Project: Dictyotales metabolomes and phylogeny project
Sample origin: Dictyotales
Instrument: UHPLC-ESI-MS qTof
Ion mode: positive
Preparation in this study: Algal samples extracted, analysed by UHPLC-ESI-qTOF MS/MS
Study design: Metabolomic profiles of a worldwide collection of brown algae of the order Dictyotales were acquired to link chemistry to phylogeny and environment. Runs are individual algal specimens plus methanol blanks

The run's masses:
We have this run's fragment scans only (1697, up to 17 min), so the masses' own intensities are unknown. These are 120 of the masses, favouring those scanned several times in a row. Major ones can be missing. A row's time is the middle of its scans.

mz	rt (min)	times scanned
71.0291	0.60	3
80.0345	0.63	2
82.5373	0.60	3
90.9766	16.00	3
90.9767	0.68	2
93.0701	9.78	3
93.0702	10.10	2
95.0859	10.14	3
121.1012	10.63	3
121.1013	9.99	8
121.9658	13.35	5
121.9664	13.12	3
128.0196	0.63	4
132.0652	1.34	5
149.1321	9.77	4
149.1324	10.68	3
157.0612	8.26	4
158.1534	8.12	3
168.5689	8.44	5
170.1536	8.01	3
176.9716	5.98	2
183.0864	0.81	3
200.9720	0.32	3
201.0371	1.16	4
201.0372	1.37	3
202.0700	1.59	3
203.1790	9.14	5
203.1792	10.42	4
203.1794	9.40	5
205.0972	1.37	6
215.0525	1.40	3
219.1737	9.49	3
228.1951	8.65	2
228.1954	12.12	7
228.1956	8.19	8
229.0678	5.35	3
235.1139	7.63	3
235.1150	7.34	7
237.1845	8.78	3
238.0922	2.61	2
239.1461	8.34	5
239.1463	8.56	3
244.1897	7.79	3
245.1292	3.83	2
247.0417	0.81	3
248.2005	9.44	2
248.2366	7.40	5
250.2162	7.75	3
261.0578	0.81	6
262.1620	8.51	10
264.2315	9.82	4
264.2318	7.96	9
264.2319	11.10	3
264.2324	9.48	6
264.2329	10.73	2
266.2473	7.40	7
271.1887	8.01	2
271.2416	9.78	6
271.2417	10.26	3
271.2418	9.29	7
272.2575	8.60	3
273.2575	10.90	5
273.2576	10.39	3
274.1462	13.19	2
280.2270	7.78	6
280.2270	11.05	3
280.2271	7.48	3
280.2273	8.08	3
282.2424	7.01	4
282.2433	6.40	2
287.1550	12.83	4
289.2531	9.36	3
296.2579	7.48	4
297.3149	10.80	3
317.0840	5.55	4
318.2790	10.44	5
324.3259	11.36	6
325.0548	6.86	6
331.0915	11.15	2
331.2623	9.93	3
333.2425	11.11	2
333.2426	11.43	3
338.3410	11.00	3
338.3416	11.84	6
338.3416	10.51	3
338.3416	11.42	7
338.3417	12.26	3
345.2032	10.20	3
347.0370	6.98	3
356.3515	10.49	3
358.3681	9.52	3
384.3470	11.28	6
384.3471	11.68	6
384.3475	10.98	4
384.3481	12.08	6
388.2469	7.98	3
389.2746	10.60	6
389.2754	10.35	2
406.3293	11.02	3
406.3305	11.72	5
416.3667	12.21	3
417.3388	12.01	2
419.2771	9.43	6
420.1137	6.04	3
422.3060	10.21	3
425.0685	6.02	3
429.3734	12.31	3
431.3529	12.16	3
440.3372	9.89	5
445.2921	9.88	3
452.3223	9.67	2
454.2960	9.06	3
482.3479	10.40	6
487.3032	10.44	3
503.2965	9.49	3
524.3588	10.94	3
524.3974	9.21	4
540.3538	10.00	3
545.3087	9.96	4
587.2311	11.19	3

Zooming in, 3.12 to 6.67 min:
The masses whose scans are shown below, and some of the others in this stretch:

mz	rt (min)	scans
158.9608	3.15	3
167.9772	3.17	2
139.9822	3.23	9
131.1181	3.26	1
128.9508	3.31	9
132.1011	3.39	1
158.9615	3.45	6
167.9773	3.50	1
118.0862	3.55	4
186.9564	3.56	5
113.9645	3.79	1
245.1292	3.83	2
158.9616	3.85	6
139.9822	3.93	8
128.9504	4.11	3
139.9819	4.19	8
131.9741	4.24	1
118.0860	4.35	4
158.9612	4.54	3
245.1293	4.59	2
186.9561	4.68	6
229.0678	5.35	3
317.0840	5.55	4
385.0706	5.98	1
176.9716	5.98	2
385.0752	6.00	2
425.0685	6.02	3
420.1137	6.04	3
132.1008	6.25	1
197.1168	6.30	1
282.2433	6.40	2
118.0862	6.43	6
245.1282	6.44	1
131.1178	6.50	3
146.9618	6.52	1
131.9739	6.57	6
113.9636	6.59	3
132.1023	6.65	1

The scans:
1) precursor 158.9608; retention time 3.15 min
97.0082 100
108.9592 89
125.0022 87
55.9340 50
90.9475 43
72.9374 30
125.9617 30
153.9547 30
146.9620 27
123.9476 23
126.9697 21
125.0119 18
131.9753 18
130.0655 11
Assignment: Reads as inorganic or metal-containing ion.

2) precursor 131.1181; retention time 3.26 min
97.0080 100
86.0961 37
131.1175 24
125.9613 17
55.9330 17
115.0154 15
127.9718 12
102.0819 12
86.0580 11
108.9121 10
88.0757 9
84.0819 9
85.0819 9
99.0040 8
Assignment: Ion formula probably C6H15N2O+. Much of the strong signal is not assigned to this ion.

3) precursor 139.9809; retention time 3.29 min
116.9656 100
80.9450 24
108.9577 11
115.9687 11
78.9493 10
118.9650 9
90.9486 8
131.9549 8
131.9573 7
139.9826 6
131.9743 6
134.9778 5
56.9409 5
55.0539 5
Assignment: Reads as inorganic or metal-containing ion.

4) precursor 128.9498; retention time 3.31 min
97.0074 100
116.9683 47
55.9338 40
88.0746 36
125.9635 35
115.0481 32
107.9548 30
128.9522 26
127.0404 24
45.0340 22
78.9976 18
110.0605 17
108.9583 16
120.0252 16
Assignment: Ion formula probably C2H3Cl2O2+. This scan alone may not settle the call. Much of the strong signal is not assigned to this ion.

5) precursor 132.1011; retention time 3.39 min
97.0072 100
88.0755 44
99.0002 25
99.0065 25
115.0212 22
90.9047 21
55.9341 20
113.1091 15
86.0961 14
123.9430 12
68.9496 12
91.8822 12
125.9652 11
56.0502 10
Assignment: Ion formula probably C6H14NO2+. Much of the strong signal is not assigned to this ion.

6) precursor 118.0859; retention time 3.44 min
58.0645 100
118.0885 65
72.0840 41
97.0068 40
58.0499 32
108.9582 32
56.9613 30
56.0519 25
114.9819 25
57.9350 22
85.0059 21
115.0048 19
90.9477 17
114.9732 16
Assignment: Mass differences fit C2H4O2 to 58.0645. Fragments with one fitting formula: 58.0645 C3H8N+.

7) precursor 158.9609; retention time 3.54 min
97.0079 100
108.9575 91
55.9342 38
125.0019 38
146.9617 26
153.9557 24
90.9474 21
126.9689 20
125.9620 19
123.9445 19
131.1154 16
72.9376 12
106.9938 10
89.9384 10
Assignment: Reads as inorganic or metal-containing ion.

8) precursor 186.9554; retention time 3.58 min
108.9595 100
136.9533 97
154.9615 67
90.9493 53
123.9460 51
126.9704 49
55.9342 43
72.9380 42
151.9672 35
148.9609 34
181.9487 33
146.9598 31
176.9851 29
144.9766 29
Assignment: Reads as inorganic or metal-containing ion.

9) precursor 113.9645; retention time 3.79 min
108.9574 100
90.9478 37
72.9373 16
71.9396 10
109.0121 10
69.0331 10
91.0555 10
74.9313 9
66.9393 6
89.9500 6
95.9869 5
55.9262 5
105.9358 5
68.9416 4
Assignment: Reads as inorganic or metal-containing ion.

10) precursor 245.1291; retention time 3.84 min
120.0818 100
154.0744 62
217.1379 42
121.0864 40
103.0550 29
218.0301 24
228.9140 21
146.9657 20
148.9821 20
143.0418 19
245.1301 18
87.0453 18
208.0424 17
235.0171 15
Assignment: Ion formula probably C14H17N2O2+. Much of the strong signal is not assigned to this ion.

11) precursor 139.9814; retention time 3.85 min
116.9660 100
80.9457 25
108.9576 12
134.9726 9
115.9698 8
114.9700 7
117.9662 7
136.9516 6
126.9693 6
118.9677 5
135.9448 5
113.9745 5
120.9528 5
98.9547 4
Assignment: Reads as inorganic or metal-containing ion.

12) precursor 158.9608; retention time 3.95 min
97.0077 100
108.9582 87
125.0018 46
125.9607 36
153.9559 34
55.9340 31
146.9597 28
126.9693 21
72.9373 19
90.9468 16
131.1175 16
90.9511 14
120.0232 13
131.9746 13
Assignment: Reads as inorganic or metal-containing ion.

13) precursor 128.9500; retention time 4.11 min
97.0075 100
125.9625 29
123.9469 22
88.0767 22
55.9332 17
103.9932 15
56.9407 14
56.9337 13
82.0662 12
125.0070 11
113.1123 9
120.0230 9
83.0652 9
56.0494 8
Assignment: Ion formula probably C2H3Cl2O2+. Much of the strong signal is not assigned to this ion.

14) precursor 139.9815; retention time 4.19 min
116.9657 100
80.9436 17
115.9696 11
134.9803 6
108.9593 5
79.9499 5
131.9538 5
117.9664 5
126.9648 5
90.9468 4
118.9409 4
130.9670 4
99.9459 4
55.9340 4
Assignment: Reads as inorganic or metal-containing ion.

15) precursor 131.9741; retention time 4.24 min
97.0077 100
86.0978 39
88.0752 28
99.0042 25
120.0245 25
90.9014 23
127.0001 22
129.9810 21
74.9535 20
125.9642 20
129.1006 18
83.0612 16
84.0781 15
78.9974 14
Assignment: Unassigned.

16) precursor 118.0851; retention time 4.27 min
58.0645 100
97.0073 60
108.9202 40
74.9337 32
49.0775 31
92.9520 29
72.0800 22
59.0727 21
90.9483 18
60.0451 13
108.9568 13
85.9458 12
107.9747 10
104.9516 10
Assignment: Mass differences fit CH2O2 to 72.0800, C2H4O2 to 58.0645. Fragments with one fitting formula: 72.0800 C4H10N+, 60.0451 C2H6NO+, 58.0645 C3H8N+.

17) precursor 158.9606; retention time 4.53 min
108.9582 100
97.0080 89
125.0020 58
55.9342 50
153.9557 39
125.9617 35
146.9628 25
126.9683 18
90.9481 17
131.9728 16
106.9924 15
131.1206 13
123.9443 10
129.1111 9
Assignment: Reads as inorganic or metal-containing ion.

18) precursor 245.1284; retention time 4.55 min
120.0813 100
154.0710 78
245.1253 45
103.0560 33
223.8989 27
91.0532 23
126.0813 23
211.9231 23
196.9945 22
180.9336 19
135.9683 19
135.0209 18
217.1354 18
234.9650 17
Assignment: [M+H]+ of C14H16N2O2; a weak lead is cyclo(L-Phe-D-Pro), O=C1NC(Cc2ccccc2)C(=O)N2CCCC12 or something close to it. Much of the strong signal is not assigned to this ion.

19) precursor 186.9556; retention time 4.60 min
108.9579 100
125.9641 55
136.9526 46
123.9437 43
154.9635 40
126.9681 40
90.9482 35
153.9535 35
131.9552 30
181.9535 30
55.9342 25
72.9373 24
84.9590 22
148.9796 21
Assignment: Reads as inorganic or metal-containing ion.

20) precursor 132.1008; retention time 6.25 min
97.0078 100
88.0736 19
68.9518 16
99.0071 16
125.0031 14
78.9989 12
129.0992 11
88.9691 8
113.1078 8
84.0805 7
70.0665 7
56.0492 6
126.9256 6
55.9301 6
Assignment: The ion is C6H14NO2+. This scan alone may not settle the call. Much of the strong signal is not assigned to this ion.

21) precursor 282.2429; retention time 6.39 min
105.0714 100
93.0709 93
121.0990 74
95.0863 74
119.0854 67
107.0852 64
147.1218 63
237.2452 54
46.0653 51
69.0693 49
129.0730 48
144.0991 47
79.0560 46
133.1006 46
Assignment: Fragments with one fitting formula: 107.0852 C8H11+, 95.0863 C7H11+, 69.0693 C5H9+, 46.0653 C2H8N+.

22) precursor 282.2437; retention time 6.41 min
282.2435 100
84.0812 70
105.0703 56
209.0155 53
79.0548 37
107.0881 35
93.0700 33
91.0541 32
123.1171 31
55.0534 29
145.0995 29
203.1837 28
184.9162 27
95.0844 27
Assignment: Ion formula probably C17H32NO2+. This scan alone may not settle the call.

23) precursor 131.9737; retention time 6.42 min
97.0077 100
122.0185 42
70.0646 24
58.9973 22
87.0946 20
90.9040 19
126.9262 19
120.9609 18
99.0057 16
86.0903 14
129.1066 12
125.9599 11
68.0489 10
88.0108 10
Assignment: Unassigned.

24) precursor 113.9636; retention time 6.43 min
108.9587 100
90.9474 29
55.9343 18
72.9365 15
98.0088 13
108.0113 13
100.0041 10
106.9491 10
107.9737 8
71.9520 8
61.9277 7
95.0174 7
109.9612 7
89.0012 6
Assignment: Reads as inorganic or metal-containing ion.

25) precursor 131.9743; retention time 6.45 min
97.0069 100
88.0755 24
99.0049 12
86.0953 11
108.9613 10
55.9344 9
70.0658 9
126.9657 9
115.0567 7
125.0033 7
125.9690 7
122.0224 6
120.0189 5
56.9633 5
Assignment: Unknown.

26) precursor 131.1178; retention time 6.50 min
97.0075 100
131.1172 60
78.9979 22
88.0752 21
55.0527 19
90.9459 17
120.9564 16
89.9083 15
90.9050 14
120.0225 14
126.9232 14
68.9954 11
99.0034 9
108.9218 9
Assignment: Ion C6H15N2O+, likely [M+H]+ of C6H14N2O; structure open. Much of the strong signal is not assigned to this ion.

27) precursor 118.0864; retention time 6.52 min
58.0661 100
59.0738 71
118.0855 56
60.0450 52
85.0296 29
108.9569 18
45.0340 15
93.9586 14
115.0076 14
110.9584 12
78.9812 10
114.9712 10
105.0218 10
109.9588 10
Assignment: Mass differences fit C2H4O2 to 58.0661. Fragments with one fitting formula: 60.0450 C2H6NO+, 58.0661 C3H8N+, 45.0340 C2H5O+. Tentative formulas, best first: C5H12NO2+ 0.45. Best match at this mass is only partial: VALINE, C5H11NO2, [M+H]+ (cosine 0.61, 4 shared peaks).

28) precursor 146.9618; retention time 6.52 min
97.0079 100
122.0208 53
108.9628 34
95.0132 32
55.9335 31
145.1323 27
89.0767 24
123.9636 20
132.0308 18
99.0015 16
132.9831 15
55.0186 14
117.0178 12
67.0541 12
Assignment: Unassigned.

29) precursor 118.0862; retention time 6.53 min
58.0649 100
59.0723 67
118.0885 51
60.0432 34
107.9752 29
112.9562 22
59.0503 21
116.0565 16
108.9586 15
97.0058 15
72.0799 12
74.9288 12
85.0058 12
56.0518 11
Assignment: Mass differences fit CH2O2 to 72.0799, C2H4O2 to 58.0649. Fragments with one fitting formula: 72.0799 C4H10N+, 58.0649 C3H8N+.

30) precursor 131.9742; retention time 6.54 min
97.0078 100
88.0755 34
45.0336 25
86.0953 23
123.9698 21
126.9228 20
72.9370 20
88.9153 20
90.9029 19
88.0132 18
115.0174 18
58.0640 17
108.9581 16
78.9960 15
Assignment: No confident match or formula.

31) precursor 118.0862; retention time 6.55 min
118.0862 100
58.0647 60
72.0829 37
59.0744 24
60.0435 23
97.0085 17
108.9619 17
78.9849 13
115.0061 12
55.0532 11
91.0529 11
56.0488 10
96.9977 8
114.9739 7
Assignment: The ion is C5H12NO2+.

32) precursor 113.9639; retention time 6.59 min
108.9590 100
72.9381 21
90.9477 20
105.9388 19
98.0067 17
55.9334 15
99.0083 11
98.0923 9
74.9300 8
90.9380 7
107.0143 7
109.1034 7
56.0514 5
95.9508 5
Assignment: Reads as inorganic or metal-containing ion.

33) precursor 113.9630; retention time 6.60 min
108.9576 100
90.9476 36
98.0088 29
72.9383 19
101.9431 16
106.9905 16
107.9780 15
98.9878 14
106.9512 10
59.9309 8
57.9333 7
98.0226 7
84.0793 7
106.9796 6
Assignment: Reads as inorganic or metal-containing ion.

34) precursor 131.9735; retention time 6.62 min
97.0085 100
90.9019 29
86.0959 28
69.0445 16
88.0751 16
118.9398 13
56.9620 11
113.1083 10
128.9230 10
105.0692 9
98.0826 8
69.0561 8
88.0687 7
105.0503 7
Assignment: Not annotated.

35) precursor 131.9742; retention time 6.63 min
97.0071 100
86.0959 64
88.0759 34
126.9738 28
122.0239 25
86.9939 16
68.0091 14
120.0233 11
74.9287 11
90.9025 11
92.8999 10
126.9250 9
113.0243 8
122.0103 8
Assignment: Not annotated.

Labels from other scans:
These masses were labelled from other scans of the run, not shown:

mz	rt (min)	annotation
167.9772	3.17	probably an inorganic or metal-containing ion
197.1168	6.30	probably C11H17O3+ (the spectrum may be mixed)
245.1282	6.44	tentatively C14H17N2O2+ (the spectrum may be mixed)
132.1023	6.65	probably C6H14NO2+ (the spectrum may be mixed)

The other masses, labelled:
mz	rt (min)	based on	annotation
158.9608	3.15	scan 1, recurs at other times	probably an inorganic or metal-containing ion (perhaps background, or a peak's tail)
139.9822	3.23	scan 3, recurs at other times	probably an inorganic or metal-containing ion (perhaps background, or a peak's tail)
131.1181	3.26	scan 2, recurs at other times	tentatively C6H15N2O+ (the spectrum may be mixed) (perhaps background, or a peak's tail)
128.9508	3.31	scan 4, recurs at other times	tentatively C2H3Cl2O2+ (the spectrum may be mixed) (perhaps background, or a peak's tail)
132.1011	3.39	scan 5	tentatively C6H14NO2+ (the spectrum may be mixed)
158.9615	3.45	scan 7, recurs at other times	probably an inorganic or metal-containing ion (perhaps background, or a peak's tail)
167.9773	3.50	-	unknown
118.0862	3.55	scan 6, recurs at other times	unknown (perhaps background, or a peak's tail)
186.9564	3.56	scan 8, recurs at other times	probably an inorganic or metal-containing ion (perhaps background, or a peak's tail)
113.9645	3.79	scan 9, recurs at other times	probably an inorganic or metal-containing ion (perhaps background, or a peak's tail)
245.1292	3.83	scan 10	tentatively C14H17N2O2+ (the spectrum may be mixed)
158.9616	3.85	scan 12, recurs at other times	probably an inorganic or metal-containing ion (perhaps background, or a peak's tail)
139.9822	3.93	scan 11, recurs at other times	probably an inorganic or metal-containing ion (perhaps background, or a peak's tail)
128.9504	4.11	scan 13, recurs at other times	tentatively C2H3Cl2O2+ (the spectrum may be mixed) (perhaps background, or a peak's tail)
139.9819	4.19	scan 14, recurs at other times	probably an inorganic or metal-containing ion (perhaps background, or a peak's tail)
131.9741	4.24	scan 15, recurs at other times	unknown (perhaps background, or a peak's tail)
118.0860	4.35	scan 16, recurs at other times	unknown (perhaps background, or a peak's tail)
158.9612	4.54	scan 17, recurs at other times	probably an inorganic or metal-containing ion (perhaps background, or a peak's tail)
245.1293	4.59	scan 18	tentatively cyclo(L-Phe-D-Pro) or an isomer, C14H16N2O2 [M+H]+ (the spectrum may be mixed)
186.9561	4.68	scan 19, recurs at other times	probably an inorganic or metal-containing ion (perhaps background, or a peak's tail)
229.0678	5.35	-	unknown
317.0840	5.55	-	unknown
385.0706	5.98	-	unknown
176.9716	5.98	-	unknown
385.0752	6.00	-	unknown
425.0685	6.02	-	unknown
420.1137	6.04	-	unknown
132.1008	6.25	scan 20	probably C6H14NO2+ (the spectrum may be mixed)
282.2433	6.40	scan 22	tentatively C17H32NO2+
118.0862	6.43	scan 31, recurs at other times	probably C5H12NO2+ (perhaps background, or a peak's tail)
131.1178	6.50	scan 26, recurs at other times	probably C6H14N2O [M+H]+ (the spectrum may be mixed) (perhaps background, or a peak's tail)
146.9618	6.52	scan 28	unknown
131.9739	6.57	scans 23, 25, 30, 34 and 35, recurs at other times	unknown (perhaps background, or a peak's tail)
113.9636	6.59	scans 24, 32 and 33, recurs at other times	probably an inorganic or metal-containing ion (perhaps background, or a peak's tail)